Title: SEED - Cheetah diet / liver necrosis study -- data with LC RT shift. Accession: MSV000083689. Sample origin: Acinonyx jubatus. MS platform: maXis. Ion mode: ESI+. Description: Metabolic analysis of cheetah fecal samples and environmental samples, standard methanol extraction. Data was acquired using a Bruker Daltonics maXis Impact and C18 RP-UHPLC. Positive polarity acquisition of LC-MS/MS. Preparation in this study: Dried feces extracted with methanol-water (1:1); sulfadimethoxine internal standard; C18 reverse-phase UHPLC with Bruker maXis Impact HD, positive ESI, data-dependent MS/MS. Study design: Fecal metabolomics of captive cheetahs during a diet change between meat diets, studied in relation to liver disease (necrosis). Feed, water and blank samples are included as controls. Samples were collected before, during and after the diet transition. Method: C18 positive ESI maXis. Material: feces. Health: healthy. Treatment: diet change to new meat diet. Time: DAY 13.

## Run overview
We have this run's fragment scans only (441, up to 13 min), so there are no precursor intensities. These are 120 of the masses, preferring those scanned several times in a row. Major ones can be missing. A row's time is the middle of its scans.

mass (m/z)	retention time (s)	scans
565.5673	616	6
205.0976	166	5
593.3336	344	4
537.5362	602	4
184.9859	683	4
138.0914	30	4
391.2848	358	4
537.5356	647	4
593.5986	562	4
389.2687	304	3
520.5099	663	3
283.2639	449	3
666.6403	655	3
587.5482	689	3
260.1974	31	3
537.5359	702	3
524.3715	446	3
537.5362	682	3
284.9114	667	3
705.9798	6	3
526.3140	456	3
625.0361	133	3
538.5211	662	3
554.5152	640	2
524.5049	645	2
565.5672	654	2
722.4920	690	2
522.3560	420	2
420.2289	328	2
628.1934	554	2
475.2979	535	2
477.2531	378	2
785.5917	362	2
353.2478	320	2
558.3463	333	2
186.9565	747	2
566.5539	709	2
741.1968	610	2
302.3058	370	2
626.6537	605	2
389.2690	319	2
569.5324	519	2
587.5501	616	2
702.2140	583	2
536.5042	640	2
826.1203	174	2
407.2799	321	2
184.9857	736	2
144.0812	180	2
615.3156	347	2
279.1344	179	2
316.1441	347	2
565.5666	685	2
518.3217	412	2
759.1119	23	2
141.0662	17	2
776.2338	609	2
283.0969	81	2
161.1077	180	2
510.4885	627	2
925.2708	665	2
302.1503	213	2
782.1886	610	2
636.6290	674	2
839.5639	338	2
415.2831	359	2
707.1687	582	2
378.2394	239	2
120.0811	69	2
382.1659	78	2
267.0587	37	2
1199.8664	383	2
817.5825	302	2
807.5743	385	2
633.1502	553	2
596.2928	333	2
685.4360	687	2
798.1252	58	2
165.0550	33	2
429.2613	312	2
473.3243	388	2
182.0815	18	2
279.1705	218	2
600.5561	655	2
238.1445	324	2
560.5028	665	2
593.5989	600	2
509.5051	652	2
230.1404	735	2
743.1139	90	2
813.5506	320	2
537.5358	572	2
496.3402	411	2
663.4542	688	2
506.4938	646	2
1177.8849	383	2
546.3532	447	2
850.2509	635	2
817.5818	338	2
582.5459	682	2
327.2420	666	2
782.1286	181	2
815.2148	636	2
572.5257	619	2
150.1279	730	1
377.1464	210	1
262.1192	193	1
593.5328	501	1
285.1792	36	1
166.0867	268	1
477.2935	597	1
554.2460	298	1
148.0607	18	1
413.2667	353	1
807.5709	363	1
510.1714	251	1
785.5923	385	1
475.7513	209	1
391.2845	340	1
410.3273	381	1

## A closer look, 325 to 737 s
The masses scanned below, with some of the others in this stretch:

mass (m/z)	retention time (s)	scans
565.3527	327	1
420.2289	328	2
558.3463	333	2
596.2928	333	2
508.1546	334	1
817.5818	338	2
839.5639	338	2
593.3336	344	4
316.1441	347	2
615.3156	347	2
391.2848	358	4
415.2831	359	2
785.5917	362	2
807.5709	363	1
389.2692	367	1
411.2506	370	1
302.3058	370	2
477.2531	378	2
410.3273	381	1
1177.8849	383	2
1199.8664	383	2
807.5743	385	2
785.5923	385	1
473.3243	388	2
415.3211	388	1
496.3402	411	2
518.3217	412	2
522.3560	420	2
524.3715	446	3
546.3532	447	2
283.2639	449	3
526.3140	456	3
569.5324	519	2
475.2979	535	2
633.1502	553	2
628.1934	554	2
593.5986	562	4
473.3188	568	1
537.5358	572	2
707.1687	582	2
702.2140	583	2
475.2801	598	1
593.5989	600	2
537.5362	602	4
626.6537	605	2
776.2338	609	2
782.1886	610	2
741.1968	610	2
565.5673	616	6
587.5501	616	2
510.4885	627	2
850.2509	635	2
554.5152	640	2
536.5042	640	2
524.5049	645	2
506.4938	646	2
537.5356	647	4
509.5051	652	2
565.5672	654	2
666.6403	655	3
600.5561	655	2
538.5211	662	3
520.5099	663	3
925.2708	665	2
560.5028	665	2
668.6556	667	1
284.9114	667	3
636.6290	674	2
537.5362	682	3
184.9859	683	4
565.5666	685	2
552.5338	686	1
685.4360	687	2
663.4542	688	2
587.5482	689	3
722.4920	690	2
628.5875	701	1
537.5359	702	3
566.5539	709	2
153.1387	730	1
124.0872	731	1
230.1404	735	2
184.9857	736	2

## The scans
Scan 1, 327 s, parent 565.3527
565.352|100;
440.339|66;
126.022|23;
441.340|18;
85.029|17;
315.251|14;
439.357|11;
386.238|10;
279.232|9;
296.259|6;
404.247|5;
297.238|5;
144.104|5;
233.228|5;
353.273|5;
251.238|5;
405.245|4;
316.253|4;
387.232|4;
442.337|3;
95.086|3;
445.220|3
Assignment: Ion C27H53N2O8S+, likely [M+H]+ of C27H52N2O8S; structure open. Confidence 0.97. Class: Fatty Acyls.
Peak formulas, by exact mass:
- 565.352: C27H53N2O8S+ (precursor)
- 442.337: C25H48NO3S+
- 440.339: C25H46NO5+
- 404.247: C20H38NO5S+
- 387.232: C19H35N2O4S+
- 386.238: C20H36NO4S+
- 297.238: C17H33N2S+
- 296.259: C18H34NO2+
- 279.232: C18H31O2+
- 251.238: C17H31O+
- 233.228: C17H29+
- 126.022: C2H8NO3S+
- 95.086: C7H11+
- 85.029: C4H5O2+
Structure candidates for C27H52N2O8S [M+H]+, most likely first:
- C[N+](C)(C)CC(CC(=O)[O-])OC(=O)CCCCCCCCCCCCCCCCC(=O)NCCS(=O)(=O)O (in silico) (0.22)
- none of these (0.78)

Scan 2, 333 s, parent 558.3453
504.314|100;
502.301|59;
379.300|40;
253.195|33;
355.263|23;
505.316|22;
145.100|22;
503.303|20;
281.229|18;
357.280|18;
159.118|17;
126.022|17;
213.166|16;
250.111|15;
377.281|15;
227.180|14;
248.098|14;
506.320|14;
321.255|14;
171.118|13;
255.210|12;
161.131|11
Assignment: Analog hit: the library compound | CC(CCC(O)C(C)C(=O)NCCS(=O)(=O)O)C1CCC2C3C(O)CC4CC(O)CCC4(C)C3CC(O)C12C | [M+H]+ | delta -15.9949 | -O. So [M+H]+ of C29H51NO7S. The scaffold is a hypothesis.
Peak formulas, by exact mass:
- 504.314: C29H46NO4S+
- 379.300: C27H39O+
- 281.229: C18H33S+
- 255.210: C19H27+
- 253.195: C19H25+
- 250.111: C10H20NO4S+
- 227.180: C17H23+
- 171.118: C13H15+
- 159.118: C12H15+
- 126.022: C2H8NO3S+

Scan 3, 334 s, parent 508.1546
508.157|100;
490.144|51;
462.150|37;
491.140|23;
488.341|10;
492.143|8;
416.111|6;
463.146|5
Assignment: Mass differences fit H2O to 490.144, CH2O2 to 462.150.

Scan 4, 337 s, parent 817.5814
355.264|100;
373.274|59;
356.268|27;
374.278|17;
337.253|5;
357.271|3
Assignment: Best ion formula, uncertain: C48H81O10+. Confidence 0.72.
Peak formulas, by exact mass:
- 373.274: C24H37O3+
- 355.264: C24H35O2+
- 337.253: C24H33O+

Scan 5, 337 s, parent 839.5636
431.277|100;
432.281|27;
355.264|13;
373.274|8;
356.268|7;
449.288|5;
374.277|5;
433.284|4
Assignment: Ion formula C48H80NaO10+; adduct and structure open. Confidence 1.00.
Peak formulas, by exact mass:
- 449.288: C24H42NaO6+
- 431.277: C24H40NaO5+
- 373.274: C24H37O3+
- 355.264: C24H35O2+

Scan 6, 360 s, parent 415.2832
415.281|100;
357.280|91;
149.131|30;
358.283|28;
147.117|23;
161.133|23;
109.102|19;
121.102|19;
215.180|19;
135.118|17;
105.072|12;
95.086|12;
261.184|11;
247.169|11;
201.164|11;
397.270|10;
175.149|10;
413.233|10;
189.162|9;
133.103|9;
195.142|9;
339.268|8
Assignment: Neutral formula C24H40O4 ([M+Na]+); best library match ChenoDeoxyCholic acid, SMILES CC(CCC(=O)O)C1CCC2C3C(O)CC4CC(O)CCC4(C)C3CCC12C. The isomer Deoxycholic acid (CC(CCC(=O)O)C1CCC2C3CCC4CC(O)CCC4(C)C3CC(O)C12C) fits about as well.
Peak formulas, by exact mass:
- 415.281: C24H40NaO4+ (precursor)
- 357.280: C24H37O2+
- 261.184: C15H26NaO2+
- 247.169: C16H23O2+
- 215.180: C16H23+
- 201.164: C15H21+
- 175.149: C13H19+
- 161.133: C12H17+
- 147.117: C11H15+
- 135.118: C10H15+
- 121.102: C9H13+
- 109.102: C8H13+
- 95.086: C7H11+

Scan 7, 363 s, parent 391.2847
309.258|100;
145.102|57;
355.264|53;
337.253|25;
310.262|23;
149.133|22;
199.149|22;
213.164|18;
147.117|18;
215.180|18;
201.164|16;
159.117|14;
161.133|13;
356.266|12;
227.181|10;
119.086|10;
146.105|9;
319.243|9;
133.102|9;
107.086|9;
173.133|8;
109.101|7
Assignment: Putatively 12-Ketolithocholic acid (C24H38O4, [M+H]+): CC(CCC(=O)O)C1CCC2C3CCC4CC(O)CCC4(C)C3CC(=O)C12C.
Peak formulas, by exact mass:
- 355.264: C24H35O2+
- 337.253: C24H33O+
- 319.243: C24H31+
- 309.258: C23H33+
- 227.181: C17H23+
- 215.180: C16H23+
- 213.164: C16H21+
- 201.164: C15H21+
- 199.149: C15H19+
- 173.133: C13H17+
- 161.133: C12H17+
- 159.117: C12H15+
- 149.133: C11H17+
- 147.117: C11H15+
- 145.102: C11H13+
- 133.102: C10H13+
- 119.086: C9H11+
- 109.101: C8H13+
- 107.086: C8H11+

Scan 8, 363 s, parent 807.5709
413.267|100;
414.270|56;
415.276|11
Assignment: Ion formula C48H80NaO8+; adduct and structure open. Confidence 0.96.
Peak formulas, by exact mass:
- 413.267: C24H38NaO4+
Structure candidates for C24H40O4 [2M+Na]+, most likely first:
- ChenoDeoxyCholic acid, CC(CCC(=O)O)C1CCC2C3C(O)CC4CC(O)CCC4(C)C3CCC12C (0.12)
- Hyodeoxycholic acid, CC(CCC(=O)O)C1CCC2C3CC(O)C4CC(O)CCC4(C)C3CCC12C (0.09)
- CC(CCC(=O)O)C1CCC2C3CCC4CC(O)CCC4(C)C3C(O)CC12C (0.07)
- Isodeoxycholic acid, CC(CCC(=O)O)C1CCC2C3C(O)CC4CCCCC4(C)C3CC(O)C12C (0.03)
- none of these (0.69)

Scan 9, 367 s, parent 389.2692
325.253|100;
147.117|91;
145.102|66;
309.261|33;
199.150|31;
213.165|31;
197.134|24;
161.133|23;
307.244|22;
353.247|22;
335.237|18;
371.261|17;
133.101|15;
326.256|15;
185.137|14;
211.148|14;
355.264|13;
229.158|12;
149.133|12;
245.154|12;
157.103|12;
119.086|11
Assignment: Ion formula C24H37O4+; adduct and structure open. Confidence 1.00.
Peak formulas, by exact mass:
- 353.247: C24H33O2+
- 335.237: C24H31O+
- 325.253: C23H33O+
- 307.244: C23H31+
- 245.154: C16H21O2+
- 213.165: C16H21+
- 211.148: C16H19+
- 199.150: C15H19+
- 161.133: C12H17+
- 149.133: C11H17+
- 147.117: C11H15+
- 145.102: C11H13+
- 133.101: C10H13+
- 119.086: C9H11+

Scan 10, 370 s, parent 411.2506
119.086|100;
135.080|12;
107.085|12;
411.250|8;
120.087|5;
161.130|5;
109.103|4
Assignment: [M+Na]+ of C24H36O4; best candidate, uncertain: 3,12-Diketocholanic acid, CC(CCC(=O)O)C1CCC2C3CCC4CC(=O)CCC4(C)C3CC(=O)C12C. This scan alone may not settle the call. Confidence 0.51.
Peak formulas, by exact mass:
- 411.250: C24H36NaO4+ (precursor)
- 119.086: C9H11+
- 107.085: C8H11+
Structure candidates for C24H36O4 [M+Na]+, most likely first:
- 3,12-Diketocholanic acid, CC(CCC(=O)O)C1CCC2C3CCC4CC(=O)CCC4(C)C3CC(=O)C12C (0.51)
- 3,7-Diketocholanic acid, CC(CCC(=O)O)C1CCC2C3C(=O)CC4CC(=O)CCC4(C)C3CCC12C (0.09)
- 3,6-Diketocholanic acid, CC(CCC(=O)O)C1CCC2C3CC(=O)C4CC(=O)CCC4(C)C3CCC12C (0.07)
- none of these (0.33)

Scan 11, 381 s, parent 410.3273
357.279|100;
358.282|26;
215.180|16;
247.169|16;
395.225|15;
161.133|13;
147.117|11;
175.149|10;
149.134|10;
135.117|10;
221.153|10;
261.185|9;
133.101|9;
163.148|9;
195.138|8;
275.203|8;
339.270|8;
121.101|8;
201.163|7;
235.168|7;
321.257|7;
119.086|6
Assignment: Formula C24H40O4, ion [M+NH4]+. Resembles Deoxycholic acid (CC(CCC(=O)O)C1CCC2C3CCC4CC(O)CCC4(C)C3CC(O)C12C) but not peak for peak; possibly an isomer. The isomer ChenoDeoxyCholic acid (CC(CCC(=O)O)C1CCC2C3C(O)CC4CC(O)CCC4(C)C3CCC12C) fits about as well.
Peak formulas, by exact mass:
- 357.279: C24H37O2+
- 339.270: C24H35O+
- 215.180: C16H23+
- 195.138: C12H19O2+
- 175.149: C13H19+
- 163.148: C12H19+
- 161.133: C12H17+
- 149.134: C11H17+
- 147.117: C11H15+
- 135.117: C10H15+
- 133.101: C10H13+
- 121.101: C9H13+
- 119.086: C9H11+

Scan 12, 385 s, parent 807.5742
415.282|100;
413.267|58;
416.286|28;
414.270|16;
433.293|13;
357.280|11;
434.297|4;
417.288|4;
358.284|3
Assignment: Comes out with scan 11, and together they fit one molecule, C24H40O4, as [M+NH4]+ there and [2M+Na]+ here. The ion is then C48H80NaO8+.
Peak formulas, by exact mass:
- 433.293: C24H42NaO5+
- 415.282: C24H40NaO4+
- 413.267: C24H38NaO4+
- 357.280: C24H37O2+

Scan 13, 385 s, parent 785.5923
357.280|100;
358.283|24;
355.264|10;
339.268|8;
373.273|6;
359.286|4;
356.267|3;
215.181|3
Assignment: Comes out with scan 11, and together they fit one molecule, C24H40O4, as [M+NH4]+ there and [2M+H]+ here. That would make the ion C48H81O8+.
Peak formulas, by exact mass:
- 373.273: C24H37O3+
- 357.280: C24H37O2+
- 355.264: C24H35O2+
- 339.268: C24H35O+

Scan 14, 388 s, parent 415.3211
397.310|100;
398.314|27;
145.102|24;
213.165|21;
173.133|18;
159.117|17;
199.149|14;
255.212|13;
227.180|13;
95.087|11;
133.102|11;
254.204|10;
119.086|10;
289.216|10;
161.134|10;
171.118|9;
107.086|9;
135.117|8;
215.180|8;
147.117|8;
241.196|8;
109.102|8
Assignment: Putatively trihydroxycholestanoic acid (C27H46O5, [M+H-2H2O]+): CC(CCCC(C)C1CCC2C3C(O)CC4CC(O)CCC4(C)C3CC(O)C12C)C(=O)O.
Peak formulas, by exact mass:
- 397.310: C27H41O2+
- 255.212: C19H27+
- 254.204: C19H26+•
- 241.196: C18H25+
- 227.180: C17H23+
- 215.180: C16H23+
- 213.165: C16H21+
- 199.149: C15H19+
- 173.133: C13H17+
- 171.118: C13H15+
- 161.134: C12H17+
- 159.117: C12H15+
- 147.117: C11H15+
- 145.102: C11H13+
- 135.117: C10H15+
- 133.102: C10H13+
- 119.086: C9H11+
- 109.102: C8H13+
- 107.086: C8H11+

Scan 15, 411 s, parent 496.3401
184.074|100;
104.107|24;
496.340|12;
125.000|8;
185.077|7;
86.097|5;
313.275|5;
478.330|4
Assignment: lysophosphatidylcholine; LPC 16:0; C24H50NO7P; [M+H]+. Branching and the place of the chain on the backbone are not determined.
Peak formulas, by exact mass:
- 496.340: C24H51NO7P+ (precursor)
- 313.275: C19H37O3+
- 184.074: C5H15NO4P+
- 125.000: C2H6O4P+
- 104.107: C5H14NO+
- 86.097: C5H12N+

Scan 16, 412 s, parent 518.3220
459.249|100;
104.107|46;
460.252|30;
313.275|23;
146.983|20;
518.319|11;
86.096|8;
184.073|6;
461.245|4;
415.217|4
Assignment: Appears at about the same time as scan 15, and together they fit one molecule, C24H50NO7P, as [M+H]+ there and [M+Na]+ here. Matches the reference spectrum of LPC 16:0: C24H50NO7P, ion [M+Na]+.
Peak formulas, by exact mass:
- 518.319: C24H50NNaO7P+ (precursor)
- 459.249: C21H41NaO7P+
- 313.275: C19H37O3+
- 146.983: C2H5NaO4P+
- 104.107: C5H14NO+
- 86.096: C5H12N+

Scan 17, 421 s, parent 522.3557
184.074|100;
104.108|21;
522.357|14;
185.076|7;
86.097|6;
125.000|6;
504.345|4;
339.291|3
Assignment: lysophosphatidylcholine; LPC 18:1; C26H52NO7P; [M+H]+.
Peak formulas, by exact mass:
- 522.357: C26H53NO7P+ (precursor)
- 184.074: C5H15NO4P+
- 125.000: C2H6O4P+
- 104.108: C5H14NO+
- 86.097: C5H12N+

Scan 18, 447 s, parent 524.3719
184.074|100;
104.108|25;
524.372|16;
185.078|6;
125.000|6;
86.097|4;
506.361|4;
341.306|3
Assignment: Lipid: LPC 18:0 (C26H54NO7P, [M+H]+).
Peak formulas, by exact mass:
- 524.372: C26H55NO7P+ (precursor)
- 506.361: C26H53NO6P+
- 184.074: C5H15NO4P+
- 125.000: C2H6O4P+
- 104.108: C5H14NO+
- 86.097: C5H12N+

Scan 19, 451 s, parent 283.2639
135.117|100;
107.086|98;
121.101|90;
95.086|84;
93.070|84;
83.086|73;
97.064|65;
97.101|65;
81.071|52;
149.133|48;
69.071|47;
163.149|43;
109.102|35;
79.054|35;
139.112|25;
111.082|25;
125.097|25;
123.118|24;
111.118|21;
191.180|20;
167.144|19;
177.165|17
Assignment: Ion formula C18H35O2+; adduct and structure open. Confidence 1.00.
Peak formulas, by exact mass:
- 167.144: C11H19O+
- 149.133: C11H17+
- 139.112: C9H15O+
- 135.117: C10H15+
- 125.097: C8H13O+
- 123.118: C9H15+
- 121.101: C9H13+
- 111.118: C8H15+
- 109.102: C8H13+
- 107.086: C8H11+
- 97.101: C7H13+
- 97.064: C6H9O+
- 95.086: C7H11+
- 93.070: C7H9+
- 83.086: C6H11+
- 81.071: C6H9+
- 79.054: C6H7+
- 69.071: C5H9+

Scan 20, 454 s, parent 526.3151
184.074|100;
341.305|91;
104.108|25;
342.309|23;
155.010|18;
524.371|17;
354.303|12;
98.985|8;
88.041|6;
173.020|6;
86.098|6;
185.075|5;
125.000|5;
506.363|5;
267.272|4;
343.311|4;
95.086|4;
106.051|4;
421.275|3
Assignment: Tentatively the lipid LPS 18:0 (C24H48NO9P, [M+H]+). Confidence 0.58.
Peak formulas, by exact mass:
- 341.305: C21H41O3+
- 184.074: C5H15NO4P+
- 155.010: C3H8O5P+
- 125.000: C2H6O4P+
- 104.108: C5H14NO+
- 98.985: H4O4P+

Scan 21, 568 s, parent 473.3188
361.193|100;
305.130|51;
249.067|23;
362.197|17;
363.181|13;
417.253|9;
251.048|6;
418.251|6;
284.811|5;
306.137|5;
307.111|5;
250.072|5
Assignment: Ion C29H46O3P+, likely [M+H]+ of C29H45O3P; structure open. Confidence 0.93.
Peak formulas, by exact mass:
- 361.193: C21H30O3P+
- 305.130: C17H22O3P+
- 249.067: C13H14O3P+
Structure candidates for C29H45O3P [M+H]+, most likely first:
- CC(C)(C)c1ccc(OP(C)(=O)Oc2ccc(C(C)(C)C)cc2C(C)(C)C)c(C(C)(C)C)c1 (0.25)
- bis(2,4-ditert-butylphenyl) methyl phosphite, COP(Oc1ccc(C(C)(C)C)cc1C(C)(C)C)Oc1ccc(C(C)(C)C)cc1C(C)(C)C (0.14)
- Cc1cc(C(C)(C)C)c(OP(O)Oc2ccc(C(C)(C)C)cc2C(C)(C)C)c(C(C)(C)C)c1 (0.11)
- none of these (0.50)

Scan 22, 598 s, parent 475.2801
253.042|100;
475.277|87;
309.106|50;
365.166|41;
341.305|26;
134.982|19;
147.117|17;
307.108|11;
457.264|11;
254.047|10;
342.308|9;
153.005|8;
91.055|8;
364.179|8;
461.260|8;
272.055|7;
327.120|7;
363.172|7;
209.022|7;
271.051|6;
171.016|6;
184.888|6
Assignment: Fragments with one fitting formula: 147.117 C11H15+, 91.055 C7H7+.

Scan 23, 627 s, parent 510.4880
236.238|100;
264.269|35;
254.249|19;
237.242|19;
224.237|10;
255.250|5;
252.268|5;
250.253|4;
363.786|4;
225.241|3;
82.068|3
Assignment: Likely the lipid Cer 32:1;O2 (C32H63NO3, [M+H]+). Confidence 0.82.
Peak formulas, by exact mass:
- 264.269: C18H34N+
- 254.249: C16H32NO+
- 236.238: C16H30N+
- 224.237: C15H30N+

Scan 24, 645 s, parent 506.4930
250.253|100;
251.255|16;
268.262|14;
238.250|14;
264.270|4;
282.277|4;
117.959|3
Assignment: Tentatively the lipid Cer 33:1;O2 (C33H65NO3, [M+H-H2O]+). Another ion of the same compound would help confirm this. Confidence 0.56.
Peak formulas, by exact mass:
- 264.270: C18H34N+
- 250.253: C17H32N+

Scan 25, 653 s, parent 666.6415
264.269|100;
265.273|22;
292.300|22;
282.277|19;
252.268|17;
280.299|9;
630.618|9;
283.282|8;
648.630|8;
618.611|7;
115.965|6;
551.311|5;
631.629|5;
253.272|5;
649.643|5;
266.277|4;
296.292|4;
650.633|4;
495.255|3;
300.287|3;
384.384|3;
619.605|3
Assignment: Tentatively the lipid Cer 42:1;O3 (C42H83NO4, [M+H]+). Confidence 0.50.
Peak formulas, by exact mass:
- 648.630: C42H82NO3+
- 630.618: C42H80NO2+
- 292.300: C20H38N+
- 264.269: C18H34N+
- 252.268: C17H34N+

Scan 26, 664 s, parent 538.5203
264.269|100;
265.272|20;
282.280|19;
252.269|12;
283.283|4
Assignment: Cer 18:1;O2/16:0, C34H67NO3, [M+H]+; ceramide by its class-specific fragments.
Peak formulas, by exact mass:
- 282.280: C18H36NO+
- 264.269: C18H34N+
- 252.269: C17H34N+

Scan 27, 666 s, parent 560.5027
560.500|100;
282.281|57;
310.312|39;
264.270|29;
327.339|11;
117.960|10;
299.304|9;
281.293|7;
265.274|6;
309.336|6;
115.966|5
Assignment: Comes out with scan 26, and the two masses fit one molecule, C34H67NO3, as [M+H]+ there and [M+Na]+ here. Likely the lipid Cer 34:1;O2 (C34H67NO3, [M+Na]+). Another ion of the same compound would help confirm this. Confidence 0.73.
Peak formulas, by exact mass:
- 560.500: C34H67NNaO3+ (precursor)
- 310.312: C20H40NO+
- 282.281: C18H36NO+
- 264.270: C18H34N+

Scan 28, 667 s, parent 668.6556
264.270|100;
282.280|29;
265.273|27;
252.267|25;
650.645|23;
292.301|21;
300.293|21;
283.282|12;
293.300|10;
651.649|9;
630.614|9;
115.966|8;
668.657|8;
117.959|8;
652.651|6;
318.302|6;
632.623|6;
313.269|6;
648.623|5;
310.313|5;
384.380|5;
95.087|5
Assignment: Tentatively the lipid Cer 42:0;O3 (C42H85NO4, [M+H]+). Confidence 0.53.
Peak formulas, by exact mass:
- 668.657: C42H86NO4+ (precursor)
- 650.645: C42H84NO3+
- 318.302: C18H40NO3+
- 292.301: C20H38N+
- 282.280: C18H36NO+
- 264.270: C18H34N+
- 95.087: C7H11+

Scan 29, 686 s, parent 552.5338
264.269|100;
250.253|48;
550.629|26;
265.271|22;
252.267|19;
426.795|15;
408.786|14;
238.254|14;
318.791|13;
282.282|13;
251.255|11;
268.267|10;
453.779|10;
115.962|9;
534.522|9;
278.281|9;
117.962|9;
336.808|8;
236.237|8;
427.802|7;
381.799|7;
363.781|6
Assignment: Candidate ion formulas, none certain: C35H70NO3+, score 0.52. If right, neutral C35H69NO3, [M+H]+. If C35H70NO3+: fragment formulas: 264.269 C18H34N+, 250.253 C17H32N+, 238.254 C16H32N+, 236.237 C16H30N+. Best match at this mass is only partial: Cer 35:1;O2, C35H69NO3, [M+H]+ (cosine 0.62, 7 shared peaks).

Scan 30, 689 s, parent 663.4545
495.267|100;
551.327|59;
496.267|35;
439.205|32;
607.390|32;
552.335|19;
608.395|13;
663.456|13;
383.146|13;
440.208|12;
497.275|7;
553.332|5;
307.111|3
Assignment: Neutral formula C42H63O4P ([M+H]+); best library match Tris(2,4-di-tert-butylphenyl)phosphate, SMILES CC(C)(C)c1ccc(OP(=O)(Oc2ccc(C(C)(C)C)cc2C(C)(C)C)Oc2ccc(C(C)(C)C)cc2C(C)(C)C)c(C(C)(C)C)c1.
Peak formulas, by exact mass:
- 663.456: C42H64O4P+ (precursor)
- 495.267: C30H40O4P+
- 439.205: C26H32O4P+

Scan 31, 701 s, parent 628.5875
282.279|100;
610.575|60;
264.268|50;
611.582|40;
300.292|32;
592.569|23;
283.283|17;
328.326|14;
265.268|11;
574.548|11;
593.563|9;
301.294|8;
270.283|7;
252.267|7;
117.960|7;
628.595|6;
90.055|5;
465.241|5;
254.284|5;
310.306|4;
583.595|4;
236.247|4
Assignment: Mass differences fit 2 H2O to 592.569. Fragments with one fitting formula: 90.055 C3H8NO2+.

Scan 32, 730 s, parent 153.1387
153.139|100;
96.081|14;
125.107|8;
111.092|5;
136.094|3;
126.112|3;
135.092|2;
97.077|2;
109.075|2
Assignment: Ion formula C9H17N2+; adduct and structure open. Confidence 1.00.
Peak formulas, by exact mass:
- 153.139: C9H17N2+ (precursor)
- 125.107: C7H13N2+
- 111.092: C6H11N2+
- 109.075: C6H9N2+
- 97.077: C5H9N2+
- 96.081: C6H10N+

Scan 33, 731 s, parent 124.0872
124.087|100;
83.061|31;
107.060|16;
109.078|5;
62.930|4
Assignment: Ion formula C6H10N3+; adduct and structure open. Confidence 1.00.
Peak formulas, by exact mass:
- 124.087: C6H10N3+ (precursor)
- 107.060: C6H7N2+
- 83.061: C4H7N2+

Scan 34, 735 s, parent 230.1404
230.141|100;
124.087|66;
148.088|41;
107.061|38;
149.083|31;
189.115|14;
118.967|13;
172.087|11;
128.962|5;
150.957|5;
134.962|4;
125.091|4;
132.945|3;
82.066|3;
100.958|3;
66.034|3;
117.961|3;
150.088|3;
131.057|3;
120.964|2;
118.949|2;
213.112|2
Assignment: Ion formula C12H16N5+; adduct and structure open. Confidence 1.00.
Peak formulas, by exact mass:
- 230.141: C12H16N5+ (precursor)
- 189.115: C10H13N4+
- 172.087: C10H10N3+
- 149.083: C7H9N4+
- 148.088: C8H10N3+
- 124.087: C6H10N3+
- 107.061: C6H7N2+
- 82.066: C5H8N+
- 66.034: C4H4N+

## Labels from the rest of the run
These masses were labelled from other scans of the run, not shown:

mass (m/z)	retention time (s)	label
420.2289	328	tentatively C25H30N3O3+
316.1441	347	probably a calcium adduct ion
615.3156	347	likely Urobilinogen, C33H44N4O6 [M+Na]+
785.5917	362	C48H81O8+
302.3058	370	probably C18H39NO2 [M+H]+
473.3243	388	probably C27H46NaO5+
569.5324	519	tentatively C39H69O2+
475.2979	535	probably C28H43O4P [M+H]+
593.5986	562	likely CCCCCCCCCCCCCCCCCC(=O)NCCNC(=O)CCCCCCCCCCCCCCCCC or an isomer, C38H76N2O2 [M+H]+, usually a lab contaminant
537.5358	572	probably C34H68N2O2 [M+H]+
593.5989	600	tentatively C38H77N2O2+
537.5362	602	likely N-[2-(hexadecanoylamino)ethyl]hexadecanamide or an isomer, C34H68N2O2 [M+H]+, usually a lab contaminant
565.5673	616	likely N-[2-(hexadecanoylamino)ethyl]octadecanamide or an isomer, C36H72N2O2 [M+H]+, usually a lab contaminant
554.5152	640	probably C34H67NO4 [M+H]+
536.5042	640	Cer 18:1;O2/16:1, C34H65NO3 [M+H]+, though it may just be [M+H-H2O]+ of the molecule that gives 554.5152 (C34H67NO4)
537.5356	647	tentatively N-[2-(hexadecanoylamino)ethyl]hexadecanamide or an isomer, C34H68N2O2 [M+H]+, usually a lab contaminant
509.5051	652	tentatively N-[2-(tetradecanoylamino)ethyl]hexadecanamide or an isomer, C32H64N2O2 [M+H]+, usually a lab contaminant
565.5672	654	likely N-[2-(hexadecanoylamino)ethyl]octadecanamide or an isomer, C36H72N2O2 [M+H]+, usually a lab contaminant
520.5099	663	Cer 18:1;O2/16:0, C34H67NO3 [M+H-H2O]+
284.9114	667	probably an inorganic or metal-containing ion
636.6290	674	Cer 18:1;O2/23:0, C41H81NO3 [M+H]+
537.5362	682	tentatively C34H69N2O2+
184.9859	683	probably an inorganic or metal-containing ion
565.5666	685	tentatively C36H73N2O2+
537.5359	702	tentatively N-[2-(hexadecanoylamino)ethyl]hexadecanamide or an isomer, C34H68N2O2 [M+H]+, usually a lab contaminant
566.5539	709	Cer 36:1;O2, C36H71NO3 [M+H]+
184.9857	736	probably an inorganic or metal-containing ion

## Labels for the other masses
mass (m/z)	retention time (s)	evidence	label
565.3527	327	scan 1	probably C27H52N2O8S [M+H]+
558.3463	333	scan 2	probably C29H51NO7S [M+H]+
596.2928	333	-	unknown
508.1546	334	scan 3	unknown
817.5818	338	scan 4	tentatively C48H81O10+
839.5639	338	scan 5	C48H80NaO10+
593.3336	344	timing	probably [M+H]+ of the molecule that gives 615.3156 (likely Urobilinogen)
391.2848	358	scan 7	putatively 12-Ketolithocholic acid, C24H38O4 [M+H]+
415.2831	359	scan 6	putatively ChenoDeoxyCholic acid or an isomer, C24H40O4 [M+Na]+
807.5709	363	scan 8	C48H80NaO8+
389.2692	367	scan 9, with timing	probably [M+H]+ of the molecule that gives 411.2506 (tentatively 3,12-Diketocholanic acid)
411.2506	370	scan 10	tentatively 3,12-Diketocholanic acid, C24H36O4 [M+Na]+
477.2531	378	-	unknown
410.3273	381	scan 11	tentatively Deoxycholic acid or an isomer, C24H40O4 [M+NH4]+
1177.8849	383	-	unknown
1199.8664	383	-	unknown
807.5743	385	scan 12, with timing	probably [2M+Na]+ of the molecule that gives 410.3273 (tentatively Deoxycholic acid or an isomer)
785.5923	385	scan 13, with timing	probably [2M+H]+ of the molecule that gives 410.3273 (tentatively Deoxycholic acid or an isomer)
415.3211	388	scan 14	putatively trihydroxycholestanoic acid, C27H46O5 [M+H-2H2O]+
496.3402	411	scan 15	LPC 16:0, C24H50NO7P [M+H]+
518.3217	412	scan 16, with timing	probably [M+Na]+ of the molecule that gives 496.3402 (LPC 16:0)
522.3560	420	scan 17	LPC 18:1, C26H52NO7P [M+H]+
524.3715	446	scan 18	LPC 18:0, C26H54NO7P [M+H]+
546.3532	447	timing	probably [M+Na]+ of the molecule that gives 524.3715 (LPC 18:0)
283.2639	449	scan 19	C18H35O2+
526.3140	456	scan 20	tentatively LPS 18:0, C24H48NO9P [M+H]+
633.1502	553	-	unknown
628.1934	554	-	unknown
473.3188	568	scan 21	probably C29H45O3P [M+H]+
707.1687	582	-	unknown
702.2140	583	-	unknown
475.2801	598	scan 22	unknown
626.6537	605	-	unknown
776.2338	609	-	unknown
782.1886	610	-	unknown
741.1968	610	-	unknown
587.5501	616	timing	probably [M+Na]+ of the molecule that gives 565.5673 (likely N-[2-(hexadecanoylamino)ethyl]octadecanamide or an isomer), usually a lab contaminant
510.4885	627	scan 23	likely Cer 32:1;O2, C32H63NO3 [M+H]+
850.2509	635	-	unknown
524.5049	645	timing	probably [M+H]+ of the molecule that gives 506.4938 (tentatively Cer 33:1;O2)
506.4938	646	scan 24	tentatively Cer 33:1;O2, C33H65NO3 [M+H-H2O]+
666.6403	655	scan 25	tentatively Cer 42:1;O3, C42H83NO4 [M+H]+
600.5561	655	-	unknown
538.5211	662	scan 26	Cer 18:1;O2/16:0, C34H67NO3 [M+H]+
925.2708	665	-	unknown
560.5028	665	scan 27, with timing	probably [M+Na]+ of the molecule that gives 538.5211 (Cer 18:1;O2/16:0)
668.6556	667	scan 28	tentatively Cer 42:0;O3, C42H85NO4 [M+H]+
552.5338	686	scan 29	unknown
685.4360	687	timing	probably [M+Na]+ of the molecule that gives 663.4542 (putatively Tris(2,4-di-tert-butylphenyl)phosphate), usually a lab contaminant
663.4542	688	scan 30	putatively Tris(2,4-di-tert-butylphenyl)phosphate, C42H63O4P [M+H]+, usually a lab contaminant
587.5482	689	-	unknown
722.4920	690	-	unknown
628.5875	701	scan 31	unknown
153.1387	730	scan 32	C9H17N2+
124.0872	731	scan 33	C6H10N3+
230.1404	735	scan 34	C12H16N5+

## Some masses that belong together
- At 347 s, 2 masses probably come from one molecule, likely Urobilinogen (C33H44N4O6): 615.3156 [M+Na]+ and 593.3336 [M+H]+.
- At 370 s, 2 masses probably come from one molecule, tentatively 3,12-Diketocholanic acid (C24H36O4): 411.2506 [M+Na]+ and 389.2692 [M+H]+.
- At 381 s, 3 masses probably come from one molecule, tentatively Deoxycholic acid or an isomer (C24H40O4): 410.3273 [M+NH4]+, 785.5923 [2M+H]+ and 807.5743 [2M+Na]+.
- At 411 s, 2 masses probably come from one molecule, LPC 16:0 (C24H50NO7P): 496.3402 [M+H]+ and 518.3217 [M+Na]+.
- At 446 s, 2 masses probably come from one molecule, LPC 18:0 (C26H54NO7P): 524.3715 [M+H]+ and 546.3532 [M+Na]+.
- At 616 s, 2 masses probably come from one molecule, likely N-[2-(hexadecanoylamino)ethyl]octadecanamide or an isomer (C36H72N2O2), usually a lab contaminant: 565.5673 [M+H]+ and 587.5501 [M+Na]+.
- At 646 s, 2 masses probably come from one molecule, tentatively Cer 33:1;O2 (C33H65NO3): 506.4938 [M+H-H2O]+ and 524.5049 [M+H]+.
- At 662 s, 2 masses probably come from one molecule, Cer 18:1;O2/16:0 (C34H67NO3): 538.5211 [M+H]+ and 560.5028 [M+Na]+.
- At 688 s, 2 masses probably come from one molecule, putatively Tris(2,4-di-tert-butylphenyl)phosphate (C42H63O4P), usually a lab contaminant: 663.4542 [M+H]+ and 685.4360 [M+Na]+.